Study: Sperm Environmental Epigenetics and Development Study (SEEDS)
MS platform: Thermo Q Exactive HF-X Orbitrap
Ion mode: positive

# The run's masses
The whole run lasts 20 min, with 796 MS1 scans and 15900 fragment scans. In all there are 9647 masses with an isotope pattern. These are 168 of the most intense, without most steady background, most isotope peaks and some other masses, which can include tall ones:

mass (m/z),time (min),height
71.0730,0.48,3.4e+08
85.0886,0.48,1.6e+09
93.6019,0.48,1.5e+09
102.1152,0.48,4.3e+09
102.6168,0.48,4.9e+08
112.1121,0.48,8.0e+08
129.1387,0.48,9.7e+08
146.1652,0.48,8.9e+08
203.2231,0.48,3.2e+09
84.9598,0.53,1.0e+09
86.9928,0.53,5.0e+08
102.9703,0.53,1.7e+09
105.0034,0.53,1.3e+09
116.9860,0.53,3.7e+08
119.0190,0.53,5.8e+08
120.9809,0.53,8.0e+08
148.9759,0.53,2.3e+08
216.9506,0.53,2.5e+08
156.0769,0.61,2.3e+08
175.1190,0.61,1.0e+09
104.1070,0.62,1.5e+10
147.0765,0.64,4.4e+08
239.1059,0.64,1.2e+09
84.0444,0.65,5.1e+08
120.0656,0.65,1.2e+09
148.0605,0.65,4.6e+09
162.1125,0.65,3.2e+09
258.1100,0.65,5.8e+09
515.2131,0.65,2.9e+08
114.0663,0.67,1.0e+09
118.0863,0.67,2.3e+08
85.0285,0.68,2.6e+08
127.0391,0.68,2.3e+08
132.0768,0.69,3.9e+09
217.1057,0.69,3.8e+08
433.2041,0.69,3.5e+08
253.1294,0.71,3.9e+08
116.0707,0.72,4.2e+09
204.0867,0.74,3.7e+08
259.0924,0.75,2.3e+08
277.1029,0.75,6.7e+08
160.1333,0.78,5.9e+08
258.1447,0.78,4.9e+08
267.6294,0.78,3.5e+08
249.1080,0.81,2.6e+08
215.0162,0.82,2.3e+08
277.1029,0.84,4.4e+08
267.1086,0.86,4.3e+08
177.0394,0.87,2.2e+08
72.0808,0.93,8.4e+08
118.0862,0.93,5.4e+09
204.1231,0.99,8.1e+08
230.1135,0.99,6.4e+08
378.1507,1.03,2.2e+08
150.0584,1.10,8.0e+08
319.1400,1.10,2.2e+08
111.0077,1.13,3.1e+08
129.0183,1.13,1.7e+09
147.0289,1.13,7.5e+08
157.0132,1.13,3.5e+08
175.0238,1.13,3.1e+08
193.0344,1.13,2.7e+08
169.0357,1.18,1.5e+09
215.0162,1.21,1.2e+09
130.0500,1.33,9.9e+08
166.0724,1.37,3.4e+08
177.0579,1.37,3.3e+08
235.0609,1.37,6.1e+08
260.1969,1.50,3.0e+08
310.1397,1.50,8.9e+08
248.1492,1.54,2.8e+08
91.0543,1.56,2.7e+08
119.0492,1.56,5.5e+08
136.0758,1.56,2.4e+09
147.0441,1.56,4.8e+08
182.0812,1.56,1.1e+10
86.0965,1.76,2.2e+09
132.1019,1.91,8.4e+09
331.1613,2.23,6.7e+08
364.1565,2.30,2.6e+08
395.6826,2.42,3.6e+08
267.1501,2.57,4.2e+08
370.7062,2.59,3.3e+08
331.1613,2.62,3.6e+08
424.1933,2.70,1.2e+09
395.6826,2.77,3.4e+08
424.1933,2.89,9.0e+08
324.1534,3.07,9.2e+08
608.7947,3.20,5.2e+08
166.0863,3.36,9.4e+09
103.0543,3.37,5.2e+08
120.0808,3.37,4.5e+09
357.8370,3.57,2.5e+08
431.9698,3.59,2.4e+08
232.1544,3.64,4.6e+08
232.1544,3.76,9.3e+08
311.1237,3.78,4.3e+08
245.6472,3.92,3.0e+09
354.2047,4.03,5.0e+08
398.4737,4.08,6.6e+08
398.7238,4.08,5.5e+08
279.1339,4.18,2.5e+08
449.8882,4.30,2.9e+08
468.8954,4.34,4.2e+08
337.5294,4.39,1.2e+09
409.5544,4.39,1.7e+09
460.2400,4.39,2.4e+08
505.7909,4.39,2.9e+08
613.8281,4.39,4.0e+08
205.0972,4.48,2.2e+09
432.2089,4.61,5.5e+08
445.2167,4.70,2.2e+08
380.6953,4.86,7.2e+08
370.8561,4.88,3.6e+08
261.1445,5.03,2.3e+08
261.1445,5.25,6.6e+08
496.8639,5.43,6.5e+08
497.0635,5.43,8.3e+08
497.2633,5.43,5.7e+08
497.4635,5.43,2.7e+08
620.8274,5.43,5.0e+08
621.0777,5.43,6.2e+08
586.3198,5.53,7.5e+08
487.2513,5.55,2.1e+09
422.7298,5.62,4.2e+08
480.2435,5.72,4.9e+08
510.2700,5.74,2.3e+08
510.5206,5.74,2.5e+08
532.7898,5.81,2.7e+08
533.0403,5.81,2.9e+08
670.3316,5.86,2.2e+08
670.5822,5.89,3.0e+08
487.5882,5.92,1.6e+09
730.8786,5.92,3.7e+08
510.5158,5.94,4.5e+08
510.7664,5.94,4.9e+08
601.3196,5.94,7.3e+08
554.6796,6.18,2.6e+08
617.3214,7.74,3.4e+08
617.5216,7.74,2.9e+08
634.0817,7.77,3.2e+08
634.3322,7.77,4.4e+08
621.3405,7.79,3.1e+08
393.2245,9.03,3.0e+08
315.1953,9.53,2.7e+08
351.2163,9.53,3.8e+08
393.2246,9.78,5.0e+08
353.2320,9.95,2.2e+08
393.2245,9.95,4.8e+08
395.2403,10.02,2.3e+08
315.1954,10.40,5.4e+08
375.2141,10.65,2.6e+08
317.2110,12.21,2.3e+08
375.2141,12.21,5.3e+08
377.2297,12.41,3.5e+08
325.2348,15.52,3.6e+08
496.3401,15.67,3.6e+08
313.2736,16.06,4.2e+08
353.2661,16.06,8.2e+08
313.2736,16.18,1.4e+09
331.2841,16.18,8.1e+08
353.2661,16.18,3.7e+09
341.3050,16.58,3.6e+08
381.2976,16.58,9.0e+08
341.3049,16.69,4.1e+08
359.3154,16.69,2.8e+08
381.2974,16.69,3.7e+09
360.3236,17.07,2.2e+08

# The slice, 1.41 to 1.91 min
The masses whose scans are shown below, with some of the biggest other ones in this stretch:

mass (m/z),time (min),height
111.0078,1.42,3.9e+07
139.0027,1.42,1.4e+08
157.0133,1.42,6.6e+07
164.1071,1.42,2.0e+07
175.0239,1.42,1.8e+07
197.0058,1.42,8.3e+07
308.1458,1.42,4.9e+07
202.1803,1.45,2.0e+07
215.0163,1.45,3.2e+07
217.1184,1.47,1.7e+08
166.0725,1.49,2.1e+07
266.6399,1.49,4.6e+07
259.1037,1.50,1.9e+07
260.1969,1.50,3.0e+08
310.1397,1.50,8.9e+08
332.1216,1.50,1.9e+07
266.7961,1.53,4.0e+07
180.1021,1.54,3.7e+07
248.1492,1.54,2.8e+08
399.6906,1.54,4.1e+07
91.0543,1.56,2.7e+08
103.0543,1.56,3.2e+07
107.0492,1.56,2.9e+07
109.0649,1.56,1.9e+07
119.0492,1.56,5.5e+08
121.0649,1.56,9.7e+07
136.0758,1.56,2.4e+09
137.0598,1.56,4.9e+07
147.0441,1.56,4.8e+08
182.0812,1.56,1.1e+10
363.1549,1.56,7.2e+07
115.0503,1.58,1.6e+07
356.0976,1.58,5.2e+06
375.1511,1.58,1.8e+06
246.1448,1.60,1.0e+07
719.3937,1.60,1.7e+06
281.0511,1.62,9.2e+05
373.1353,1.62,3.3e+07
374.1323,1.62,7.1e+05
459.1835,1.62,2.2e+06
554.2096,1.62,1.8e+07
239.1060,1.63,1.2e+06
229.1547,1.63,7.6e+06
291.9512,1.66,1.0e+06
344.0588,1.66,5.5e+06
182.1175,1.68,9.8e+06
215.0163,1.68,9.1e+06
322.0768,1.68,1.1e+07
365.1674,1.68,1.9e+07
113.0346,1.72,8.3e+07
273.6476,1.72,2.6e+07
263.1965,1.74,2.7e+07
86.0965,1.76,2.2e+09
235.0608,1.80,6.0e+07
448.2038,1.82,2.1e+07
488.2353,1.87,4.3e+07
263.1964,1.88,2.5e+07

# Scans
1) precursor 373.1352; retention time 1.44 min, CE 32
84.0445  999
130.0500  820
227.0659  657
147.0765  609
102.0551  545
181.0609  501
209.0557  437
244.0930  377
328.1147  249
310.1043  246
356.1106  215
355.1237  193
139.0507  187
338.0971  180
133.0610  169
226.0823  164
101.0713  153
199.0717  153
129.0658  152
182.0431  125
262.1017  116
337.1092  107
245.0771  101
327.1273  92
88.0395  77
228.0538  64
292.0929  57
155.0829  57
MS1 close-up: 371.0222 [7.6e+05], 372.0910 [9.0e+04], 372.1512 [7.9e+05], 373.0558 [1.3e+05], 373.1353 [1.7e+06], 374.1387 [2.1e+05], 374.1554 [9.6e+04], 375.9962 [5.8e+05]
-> Ion C14H21N4O8+, likely [M+H]+ of C14H20N4O8; structure open.
Chance of each structure: 0.08 NC(=O)CCC(NC(=O)C(CC(=O)O)NC(=O)C1CCC(=O)N1)C(=O)O as [M+H]+ (in silico) | 0.06 Glu-Asp-Gln, NC(=O)CCC(NC(=O)C(CC(=O)O)NC(=O)C(N)CCC(=O)O)C(=O)O as [M+H-H2O]+ | 0.86 none of these
Fragment ions: 84.0445: C4H6NO+ | 88.0395: C3H6NO2+ | 101.0713: C4H9N2O+ | 102.0551: C4H8NO2+ | 129.0658: C5H9N2O2+ | 130.0500: C5H8NO3+ | 133.0610: C4H9N2O3+ | 139.0507: C6H7N2O2+ | 147.0765: C5H11N2O3+ | 181.0609: C8H9N2O3+ | 199.0717: C8H11N2O4+ | 209.0557: C9H9N2O4+ | 226.0823: C9H12N3O4+ | 227.0659: C9H11N2O5+ | 244.0930: C9H14N3O5+ | 245.0771: C9H13N2O6+ | 292.0929: C13H14N3O5+ | 310.1043: C13H16N3O6+ (CH5NO2 lost) | 328.1147: C13H18N3O7+ (CH3NO lost)

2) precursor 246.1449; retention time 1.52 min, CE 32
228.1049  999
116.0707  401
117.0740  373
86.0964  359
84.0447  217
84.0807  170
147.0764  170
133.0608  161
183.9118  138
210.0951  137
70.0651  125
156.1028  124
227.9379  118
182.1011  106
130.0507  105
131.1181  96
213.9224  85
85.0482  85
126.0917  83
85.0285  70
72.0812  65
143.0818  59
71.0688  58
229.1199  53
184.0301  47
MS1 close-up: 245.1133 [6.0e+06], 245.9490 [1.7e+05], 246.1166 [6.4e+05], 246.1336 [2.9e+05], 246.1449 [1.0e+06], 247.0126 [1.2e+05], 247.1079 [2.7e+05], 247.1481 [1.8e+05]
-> Ion C10H20N3O4+, likely [M+H]+ of C10H19N3O4; structure open. The spectrum may be mixed.

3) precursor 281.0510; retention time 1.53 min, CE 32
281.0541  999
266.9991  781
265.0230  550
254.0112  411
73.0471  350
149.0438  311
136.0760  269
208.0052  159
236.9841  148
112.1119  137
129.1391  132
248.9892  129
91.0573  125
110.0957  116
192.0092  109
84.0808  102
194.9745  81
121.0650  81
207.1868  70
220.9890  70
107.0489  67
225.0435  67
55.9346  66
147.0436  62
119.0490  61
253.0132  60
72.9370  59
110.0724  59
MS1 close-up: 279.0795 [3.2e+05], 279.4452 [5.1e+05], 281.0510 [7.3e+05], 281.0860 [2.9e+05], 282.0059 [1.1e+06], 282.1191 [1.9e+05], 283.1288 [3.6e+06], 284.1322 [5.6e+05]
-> Reads as metal adduct ion.

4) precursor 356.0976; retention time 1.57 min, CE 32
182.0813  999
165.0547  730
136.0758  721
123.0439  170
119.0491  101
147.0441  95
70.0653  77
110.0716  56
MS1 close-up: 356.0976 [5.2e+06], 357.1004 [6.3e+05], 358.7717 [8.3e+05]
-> Ion formula probably C15H18NO9+.
Fragment ions: 70.0653: C4H8N+ | 119.0491: C8H7O+ | 123.0439: C7H7O2+ | 136.0758: C8H10NO+ | 147.0441: C9H7O2+ | 165.0547: C9H9O3+ | 182.0813: C9H12NO3+

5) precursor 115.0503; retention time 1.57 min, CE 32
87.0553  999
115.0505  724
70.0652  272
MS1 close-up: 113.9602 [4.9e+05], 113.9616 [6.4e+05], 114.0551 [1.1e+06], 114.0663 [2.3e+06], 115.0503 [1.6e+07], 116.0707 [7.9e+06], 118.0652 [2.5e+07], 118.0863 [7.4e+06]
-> Ion C4H7N2O2+, likely [M+H]+ of C4H6N2O2; structure open.
Chance of each structure for C4H6N2O2 [M+H]+: 0.35 2,5-Diketopiperazine, OC1=NCC(O)=NC1 | 0.06 5-hydroxy-3-methyl-1H-imidazol-2-one, Cn1cc(O)[nH]c1=O | 0.59 none of these
Fragment ions: 87.0553: C3H7N2O+ (CO lost) | 115.0505: precursor

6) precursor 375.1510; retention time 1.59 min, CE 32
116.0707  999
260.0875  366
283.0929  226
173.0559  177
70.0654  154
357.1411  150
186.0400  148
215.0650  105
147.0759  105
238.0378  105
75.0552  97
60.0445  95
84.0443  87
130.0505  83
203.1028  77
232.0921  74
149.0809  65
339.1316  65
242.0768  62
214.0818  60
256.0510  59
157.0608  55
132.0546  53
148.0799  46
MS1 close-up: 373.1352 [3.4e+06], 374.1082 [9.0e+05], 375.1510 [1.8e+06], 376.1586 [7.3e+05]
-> Ion C14H23N4O8+, likely [M+H]+ of C14H22N4O8; structure open. Class: Polypeptides.
Chance of each structure for C14H22N4O8 [M+H]+: 0.22 NCC(=O)NC(CC(=O)O)C(=O)NC(CO)C(=O)N1CCCC1C(=O)O (in silico) | 0.78 none of these
Fragment ions: 60.0445: C2H6NO+ | 70.0654: C4H8N+ | 75.0552: C2H7N2O+ | 84.0443: C4H6NO+ | 116.0707: C5H10NO2+ | 130.0505: C5H8NO3+ | 147.0759: C5H11N2O3+ | 149.0809: C6H13O4+ | 157.0608: C6H9N2O3+ | 173.0559: C6H9N2O4+ | 186.0400: C7H8NO5+ | 203.1028: C8H15N2O4+ | 214.0818: C8H12N3O4+ | 232.0921: C8H14N3O5+ | 242.0768: C9H12N3O5+ | 260.0875: C9H14N3O6+ | 283.0929: C12H15N2O6+ (C2H8N2O2 lost) | 357.1411: C14H21N4O7+ (H2O lost)

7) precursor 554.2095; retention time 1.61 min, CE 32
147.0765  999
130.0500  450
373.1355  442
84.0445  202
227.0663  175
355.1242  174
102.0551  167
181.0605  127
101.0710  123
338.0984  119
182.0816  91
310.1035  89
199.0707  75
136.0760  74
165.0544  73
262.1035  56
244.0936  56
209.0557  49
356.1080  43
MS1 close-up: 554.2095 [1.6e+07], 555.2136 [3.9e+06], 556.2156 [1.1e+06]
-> Ion C23H32N5O11+, likely [M+H]+ of C23H31N5O11; structure open. Class: Polypeptides.
Chance of each structure for C23H31N5O11 [M+H]+: 0.11 NC(=O)CCC(NC(=O)C(CC(=O)O)NC(=O)C(N)CCC(=O)O)C(=O)NC(Cc1ccc(O)cc1)C(=O)O (in silico) | 0.03 NC(=O)CCC(NC(=O)CC(NC(=O)C(N)CCC(=O)O)C(=O)NC(Cc1ccc(O)cc1)C(=O)O)C(=O)O (in silico) | 0.86 none of these
Fragment ions: 84.0445: C4H6NO+ | 101.0710: C4H9N2O+ | 102.0551: C4H8NO2+ | 130.0500: C5H8NO3+ | 136.0760: C8H10NO+ | 147.0765: C5H11N2O3+ | 165.0544: C9H9O3+ | 181.0605: C8H9N2O3+ | 182.0816: C9H12NO3+ | 199.0707: C8H11N2O4+ | 209.0557: C9H9N2O4+ | 227.0663: C9H11N2O5+ | 244.0936: C9H14N3O5+ | 262.1035: C9H16N3O6+ | 310.1035: C13H16N3O6+ | 338.0984: C14H16N3O7+ | 356.1080: C14H18N3O8+ | 373.1355: C14H21N4O8+

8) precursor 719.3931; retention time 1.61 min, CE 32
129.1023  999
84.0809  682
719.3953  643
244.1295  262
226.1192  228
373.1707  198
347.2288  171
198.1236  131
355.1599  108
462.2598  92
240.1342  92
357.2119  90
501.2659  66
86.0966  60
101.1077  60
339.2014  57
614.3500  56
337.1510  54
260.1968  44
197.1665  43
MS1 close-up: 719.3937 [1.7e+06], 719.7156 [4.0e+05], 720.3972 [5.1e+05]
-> Fragments with one fitting formula: 129.1023 C6H13N2O+, 101.1077 C5H13N2+, 86.0966 C5H12N+, 84.0809 C5H10N+.

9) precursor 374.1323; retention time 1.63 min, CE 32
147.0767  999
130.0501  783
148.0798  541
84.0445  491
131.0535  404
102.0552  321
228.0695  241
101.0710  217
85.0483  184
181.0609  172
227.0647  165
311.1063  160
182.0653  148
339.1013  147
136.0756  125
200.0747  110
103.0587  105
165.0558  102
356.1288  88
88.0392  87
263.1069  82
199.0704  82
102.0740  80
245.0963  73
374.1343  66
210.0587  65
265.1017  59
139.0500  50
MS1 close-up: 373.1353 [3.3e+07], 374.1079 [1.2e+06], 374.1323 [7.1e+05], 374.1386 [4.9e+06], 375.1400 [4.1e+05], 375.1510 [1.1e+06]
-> Fragments with one fitting formula: 147.0767 C5H11N2O3+, 139.0500 C6H7N2O2+, 136.0756 C8H10NO+, 130.0501 C5H8NO3+, 102.0552 C4H8NO2+, 101.0710 C4H9N2O+, 88.0392 C3H6NO2+, 84.0445 C4H6NO+. The spectrum may be mixed.

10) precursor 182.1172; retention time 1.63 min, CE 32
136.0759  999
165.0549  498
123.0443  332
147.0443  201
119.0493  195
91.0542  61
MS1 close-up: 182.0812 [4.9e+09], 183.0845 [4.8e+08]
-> Ion C10H16NO2+, likely [M+H]+ of C10H15NO2; structure open.
Chance of each structure for C10H15NO2 [M+H]+: 0.38 Etilefrine, CCNCC(O)c1cccc(O)c1 | 0.62 none of these
Fragment ions: 91.0542: C7H7+ (C3H9NO2 lost) | 119.0493: C8H7O+ | 123.0443: C7H7O2+ (C3H9N lost) | 136.0759: C8H10NO+ (C2H6O lost)

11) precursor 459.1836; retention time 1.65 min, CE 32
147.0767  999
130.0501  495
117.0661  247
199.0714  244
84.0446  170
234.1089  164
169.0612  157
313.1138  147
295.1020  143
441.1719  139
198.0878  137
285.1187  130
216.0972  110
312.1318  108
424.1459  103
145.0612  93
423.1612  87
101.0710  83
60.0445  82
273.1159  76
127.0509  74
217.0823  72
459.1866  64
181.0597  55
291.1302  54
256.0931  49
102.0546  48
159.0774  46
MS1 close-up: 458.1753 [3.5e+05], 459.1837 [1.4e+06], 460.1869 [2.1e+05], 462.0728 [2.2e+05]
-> Ion formula probably C17H27N6O9+.
Fragment ions: 60.0445: C2H6NO+ | 84.0446: C4H6NO+ | 101.0710: C4H9N2O+ | 102.0546: C4H8NO2+ | 117.0661: C4H9N2O2+ | 127.0509: C5H7N2O2+ | 130.0501: C5H8NO3+ | 145.0612: C5H9N2O3+ | 147.0767: C5H11N2O3+ | 159.0774: C6H11N2O3+ | 169.0612: C7H9N2O3+ | 198.0878: C8H12N3O3+ | 199.0714: C8H11N2O4+ | 216.0972: C8H14N3O4+ | 217.0823: C8H13N2O5+ | 234.1089: C8H16N3O5+ | 256.0931: C10H14N3O5+ | 291.1302: C10H19N4O6+ | 295.1020: C11H19O9+ | 312.1318: C14H20N2O6+• | 313.1138: C12H17N4O6+ | 423.1612: C17H23N6O7+ (2 H2O lost) | 424.1459: C17H22N5O8+ (H2O + NH3 lost) | 441.1719: C17H25N6O8+ (H2O lost) | 459.1866: precursor

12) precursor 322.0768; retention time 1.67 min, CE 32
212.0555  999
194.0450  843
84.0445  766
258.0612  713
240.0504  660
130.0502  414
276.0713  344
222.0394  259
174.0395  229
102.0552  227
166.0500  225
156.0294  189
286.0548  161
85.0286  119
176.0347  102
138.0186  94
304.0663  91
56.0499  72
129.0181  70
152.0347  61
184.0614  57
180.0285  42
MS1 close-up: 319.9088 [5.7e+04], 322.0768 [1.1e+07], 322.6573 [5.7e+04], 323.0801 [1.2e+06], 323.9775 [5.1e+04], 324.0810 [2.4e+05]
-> Ion C11H16NO10+, likely [M+H]+ of C11H15NO10; structure open. Class: Carboxylic acids and derivatives.
Fragment ions: 56.0499: C3H6N+ | 84.0445: C4H6NO+ | 85.0286: C4H5O2+ | 102.0552: C4H8NO2+ | 129.0181: C5H5O4+ | 130.0502: C5H8NO3+ | 138.0186: C6H4NO3+ | 152.0347: C7H6NO3+ | 156.0294: C6H6NO4+ | 166.0500: C8H8NO3+ | 174.0395: C6H8NO5+ | 176.0347: C9H6NO3+ | 180.0285: C8H6NO4+ | 184.0614: C8H10NO4+ | 194.0450: C9H8NO4+ | 212.0555: C9H10NO5+ | 222.0394: C10H8NO5+ | 240.0504: C10H10NO6+ | 258.0612: C10H12NO7+ (CH2O2 + H2O lost) | 276.0713: C10H14NO8+ (CH2O2 lost) | 304.0663: C11H14NO9+ (H2O lost)

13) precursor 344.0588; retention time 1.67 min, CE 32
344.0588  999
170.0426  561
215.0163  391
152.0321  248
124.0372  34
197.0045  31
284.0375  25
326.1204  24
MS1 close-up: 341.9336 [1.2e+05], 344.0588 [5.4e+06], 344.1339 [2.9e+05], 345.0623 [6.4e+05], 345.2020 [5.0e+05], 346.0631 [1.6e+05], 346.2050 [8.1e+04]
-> Elutes with scan 12, and together they fit one molecule, C11H15NO10, as [M+H]+ there and [M+Na]+ here. The ion is then C11H15NNaO10+.
Chance of each structure for C11H15NO10 [M+Na]+: 0.16 O=C(O)CCC(NC(=O)CC(O)(CC(=O)O)C(=O)O)C(=O)O | 0.05 O=C(O)CCC(NC(=O)C(O)(CC(=O)O)CC(=O)O)C(=O)O | 0.05 NC(CCC(=O)OC(CC(=O)O)(CC(=O)O)C(=O)O)C(=O)O | 0.04 NC(CCC(=O)O)C(=O)OC(CC(=O)O)(CC(=O)O)C(=O)O | 0.70 none of these
Fragment ions: 124.0372: C4H7NNaO2+ | 152.0321: C5H7NNaO3+ | 170.0426: C5H9NNaO4+ | 215.0163: C6H8NaO7+ | 284.0375: C9H11NNaO8+ (C2H4O2 lost) | 344.0588: precursor

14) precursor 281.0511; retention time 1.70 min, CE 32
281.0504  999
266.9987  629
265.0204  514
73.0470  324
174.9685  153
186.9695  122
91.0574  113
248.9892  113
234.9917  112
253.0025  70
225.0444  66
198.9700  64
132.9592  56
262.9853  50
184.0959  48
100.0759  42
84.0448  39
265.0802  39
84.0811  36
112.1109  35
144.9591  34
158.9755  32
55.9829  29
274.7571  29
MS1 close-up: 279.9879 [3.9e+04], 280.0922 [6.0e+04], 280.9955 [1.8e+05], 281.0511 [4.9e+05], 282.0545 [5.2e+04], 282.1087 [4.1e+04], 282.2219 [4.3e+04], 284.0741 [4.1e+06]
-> Reads as siloxane background ion.

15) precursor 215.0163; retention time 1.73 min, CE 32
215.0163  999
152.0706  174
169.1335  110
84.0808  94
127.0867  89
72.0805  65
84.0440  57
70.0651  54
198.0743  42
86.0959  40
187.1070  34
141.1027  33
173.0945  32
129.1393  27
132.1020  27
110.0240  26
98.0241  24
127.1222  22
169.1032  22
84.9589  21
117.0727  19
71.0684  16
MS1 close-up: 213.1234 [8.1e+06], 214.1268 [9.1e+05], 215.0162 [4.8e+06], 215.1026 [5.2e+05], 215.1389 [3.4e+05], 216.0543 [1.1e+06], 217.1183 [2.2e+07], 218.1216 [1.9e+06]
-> Reads as inorganic or metal-containing ion. This scan alone may not settle the call.

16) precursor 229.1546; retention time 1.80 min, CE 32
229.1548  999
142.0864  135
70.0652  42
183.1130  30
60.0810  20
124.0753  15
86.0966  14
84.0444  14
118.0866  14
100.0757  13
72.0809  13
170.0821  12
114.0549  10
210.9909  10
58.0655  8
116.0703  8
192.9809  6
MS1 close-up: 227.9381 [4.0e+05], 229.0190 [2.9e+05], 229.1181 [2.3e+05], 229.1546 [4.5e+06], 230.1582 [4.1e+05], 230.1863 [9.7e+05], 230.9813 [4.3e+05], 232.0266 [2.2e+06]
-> Tentatively Tmap, CC(C(=O)N1CCCC1C(=O)[O-])[N+](C)(C)C (C11H21N2O3, [M]+). Class: Carboxylic acids and derivatives.
Chance of each structure for C11H20N2O3 [M]+: 0.68 Tmap, CC(C(=O)N1CCCC1C(=O)[O-])[N+](C)(C)C | 0.32 none of these
Fragment ions: 58.0655: C3H8N+ | 60.0810: C3H10N+ | 70.0652: C4H8N+ | 72.0809: C4H10N+ | 84.0444: C4H6NO+ | 86.0966: C5H12N+ | 100.0757: C5H10NO+ | 114.0549: C5H8NO2+ | 116.0703: C5H10NO2+ | 118.0866: C5H12NO2+ | 124.0753: C7H10NO+ | 142.0864: C7H12NO2+ (C4H9NO lost) | 170.0821: C8H12NO3+ (C3H9N lost) | 183.1130: C9H15N2O2+ (C2H6O lost) | 229.1548: precursor

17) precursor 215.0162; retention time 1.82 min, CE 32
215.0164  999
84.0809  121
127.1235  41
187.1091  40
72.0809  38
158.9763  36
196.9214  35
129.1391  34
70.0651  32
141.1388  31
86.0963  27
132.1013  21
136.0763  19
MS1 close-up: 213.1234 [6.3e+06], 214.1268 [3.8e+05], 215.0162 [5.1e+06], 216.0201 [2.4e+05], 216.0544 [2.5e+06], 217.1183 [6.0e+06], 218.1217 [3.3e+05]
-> Reads as inorganic or metal-containing ion. This scan alone may not settle the call.

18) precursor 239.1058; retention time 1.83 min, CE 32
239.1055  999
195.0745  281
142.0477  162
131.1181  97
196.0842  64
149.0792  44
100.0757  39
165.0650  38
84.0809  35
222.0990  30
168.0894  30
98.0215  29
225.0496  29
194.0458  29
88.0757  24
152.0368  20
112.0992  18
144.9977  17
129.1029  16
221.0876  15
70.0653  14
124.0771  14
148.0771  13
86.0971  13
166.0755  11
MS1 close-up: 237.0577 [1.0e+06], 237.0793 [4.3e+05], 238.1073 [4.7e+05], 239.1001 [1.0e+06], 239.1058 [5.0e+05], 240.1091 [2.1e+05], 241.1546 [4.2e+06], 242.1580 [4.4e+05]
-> Fragments with one fitting formula: 131.1181 C6H15N2O+, 129.1029 C6H13N2O+, 100.0757 C5H10NO+, 88.0757 C4H10NO+, 84.0809 C5H10N+, 70.0653 C4H8N+. The spectrum may be mixed.

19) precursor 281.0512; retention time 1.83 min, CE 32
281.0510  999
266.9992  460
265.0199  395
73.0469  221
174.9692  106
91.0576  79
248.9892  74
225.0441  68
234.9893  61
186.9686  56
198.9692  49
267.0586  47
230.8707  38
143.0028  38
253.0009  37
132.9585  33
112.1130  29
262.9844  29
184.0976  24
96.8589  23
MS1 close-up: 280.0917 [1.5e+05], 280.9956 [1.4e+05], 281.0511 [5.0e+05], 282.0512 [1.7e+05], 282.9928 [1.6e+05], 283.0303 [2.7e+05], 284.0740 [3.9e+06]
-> Reads as siloxane background ion.

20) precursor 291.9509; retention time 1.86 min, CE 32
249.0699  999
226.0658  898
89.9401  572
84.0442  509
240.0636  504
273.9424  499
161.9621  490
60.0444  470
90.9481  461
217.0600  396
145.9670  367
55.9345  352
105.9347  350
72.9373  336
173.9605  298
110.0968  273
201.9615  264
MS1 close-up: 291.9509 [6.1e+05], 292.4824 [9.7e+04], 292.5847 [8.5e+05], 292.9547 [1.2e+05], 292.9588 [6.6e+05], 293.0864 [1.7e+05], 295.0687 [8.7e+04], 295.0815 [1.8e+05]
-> Reads as inorganic or metal-containing ion. This scan alone may not settle the call. The spectrum may be mixed.

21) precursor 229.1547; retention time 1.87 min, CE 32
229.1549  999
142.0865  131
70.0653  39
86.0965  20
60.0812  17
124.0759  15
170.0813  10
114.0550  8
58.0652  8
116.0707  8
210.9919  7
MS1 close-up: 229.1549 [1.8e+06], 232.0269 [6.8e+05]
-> Tentatively Tmap, CC(C(=O)N1CCCC1C(=O)[O-])[N+](C)(C)C (C11H21N2O3, [M]+). Class: Carboxylic acids and derivatives.
Chance of each structure for C11H20N2O3 [M]+: 0.70 Tmap, CC(C(=O)N1CCCC1C(=O)[O-])[N+](C)(C)C | 0.30 none of these
Fragment ions: 58.0652: C3H8N+ | 60.0812: C3H10N+ | 70.0653: C4H8N+ | 86.0965: C5H12N+ | 114.0550: C5H8NO2+ | 116.0707: C5H10NO2+ | 124.0759: C7H10NO+ | 142.0865: C7H12NO2+ (C4H9NO lost) | 170.0813: C8H12NO3+ (C3H9N lost) | 229.1549: precursor

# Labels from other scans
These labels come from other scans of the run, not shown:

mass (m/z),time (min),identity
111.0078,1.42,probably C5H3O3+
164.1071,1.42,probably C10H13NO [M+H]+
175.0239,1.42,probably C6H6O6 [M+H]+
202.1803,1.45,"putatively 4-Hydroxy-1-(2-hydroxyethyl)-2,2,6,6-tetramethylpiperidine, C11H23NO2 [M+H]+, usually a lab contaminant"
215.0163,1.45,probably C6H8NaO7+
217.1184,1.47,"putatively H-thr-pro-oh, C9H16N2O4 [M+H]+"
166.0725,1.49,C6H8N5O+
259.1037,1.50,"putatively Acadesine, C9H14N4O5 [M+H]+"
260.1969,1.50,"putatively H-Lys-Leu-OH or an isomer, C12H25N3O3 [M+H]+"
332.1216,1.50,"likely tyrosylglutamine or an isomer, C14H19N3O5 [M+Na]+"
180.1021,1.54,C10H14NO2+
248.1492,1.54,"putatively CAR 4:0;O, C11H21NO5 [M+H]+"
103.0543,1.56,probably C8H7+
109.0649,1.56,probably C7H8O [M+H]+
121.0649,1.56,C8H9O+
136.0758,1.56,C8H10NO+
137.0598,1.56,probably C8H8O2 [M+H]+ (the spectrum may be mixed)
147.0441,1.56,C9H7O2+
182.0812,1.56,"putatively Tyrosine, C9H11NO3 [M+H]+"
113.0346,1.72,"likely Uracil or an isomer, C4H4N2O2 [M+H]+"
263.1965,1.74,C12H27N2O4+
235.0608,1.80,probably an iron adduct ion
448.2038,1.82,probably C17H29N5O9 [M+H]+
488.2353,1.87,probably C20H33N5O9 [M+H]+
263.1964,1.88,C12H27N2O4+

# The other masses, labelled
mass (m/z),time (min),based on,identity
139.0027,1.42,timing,probably [M+H-2H2O]+ of the molecule that gives 175.0239 (C6H6O6)
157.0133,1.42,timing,probably [M+H-H2O]+ of the molecule that gives 175.0239 (C6H6O6)
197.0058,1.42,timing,probably [M+Na]+ of the molecule that gives 175.0239 (C6H6O6)
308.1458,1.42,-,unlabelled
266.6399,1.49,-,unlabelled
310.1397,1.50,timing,probably [M+H]+ of the molecule that gives 332.1216 (likely tyrosylglutamine or an isomer)
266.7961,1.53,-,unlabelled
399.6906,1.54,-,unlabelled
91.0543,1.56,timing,probably [M+H-H2O]+ of the molecule that gives 109.0649 (C7H8O)
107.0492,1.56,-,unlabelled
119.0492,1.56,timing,probably [M+H-H2O]+ of the molecule that gives 137.0598 (C8H8O2)
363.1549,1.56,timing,probably [2M+H]+ of the molecule that gives 182.0812 (putatively Tyrosine)
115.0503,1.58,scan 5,probably C4H6N2O2 [M+H]+
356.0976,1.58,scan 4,tentatively C15H18NO9+
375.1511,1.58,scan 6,probably C14H22N4O8 [M+H]+
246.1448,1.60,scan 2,probably C10H19N3O4 [M+H]+ (the spectrum may be mixed)
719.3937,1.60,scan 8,unlabelled
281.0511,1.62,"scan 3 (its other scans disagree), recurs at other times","probably a metal adduct ion (perhaps background, or a peak's tail)"
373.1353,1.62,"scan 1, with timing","C14H21N4O8+, probably an in-source fragment of the molecule that gives 554.2096 (C23H31N5O11)"
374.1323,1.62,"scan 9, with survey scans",probably an isotope peak of 373.1353
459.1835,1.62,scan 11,tentatively C17H27N6O9+
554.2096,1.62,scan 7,probably C23H31N5O11 [M+H]+
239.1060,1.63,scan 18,unlabelled
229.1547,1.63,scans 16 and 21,"tentatively Tmap, C11H21N2O3 [M]+"
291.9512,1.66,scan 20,probably an inorganic or metal-containing ion
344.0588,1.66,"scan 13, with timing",probably [M+Na]+ of the molecule that gives 322.0768 (C11H15NO10)
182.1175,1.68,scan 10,probably C10H15NO2 [M+H]+
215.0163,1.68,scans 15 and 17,probably an inorganic or metal-containing ion
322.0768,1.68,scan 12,probably C11H15NO10 [M+H]+
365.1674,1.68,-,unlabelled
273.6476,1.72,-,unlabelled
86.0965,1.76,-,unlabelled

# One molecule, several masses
- At 1.42 min, 4 masses probably come from one molecule, C6H6O6: 175.0239 [M+H]+, 197.0058 [M+Na]+, 157.0133 [M+H-H2O]+ and 139.0027 [M+H-2H2O]+.
- At 1.50 min, 2 masses probably come from one molecule, likely tyrosylglutamine or an isomer (C14H19N3O5): 332.1216 [M+Na]+ and 310.1397 [M+H]+.
- At 1.56 min, 2 masses probably come from one molecule, putatively Tyrosine (C9H11NO3): 182.0812 [M+H]+ and 363.1549 [2M+H]+.
- At 1.56 min, 2 masses probably come from one molecule, C8H8O2: 137.0598 [M+H]+ and 119.0492 [M+H-H2O]+.
- At 1.56 min, 2 masses probably come from one molecule, C7H8O: 109.0649 [M+H]+ and 91.0543 [M+H-H2O]+.
- At 1.62 min, 2 masses probably come from one molecule, C23H31N5O11: 554.2096 [M+H]+ and 373.1353 fragment.
- At 1.68 min, 2 masses probably come from one molecule, C11H15NO10: 322.0768 [M+H]+ and 344.0588 [M+Na]+.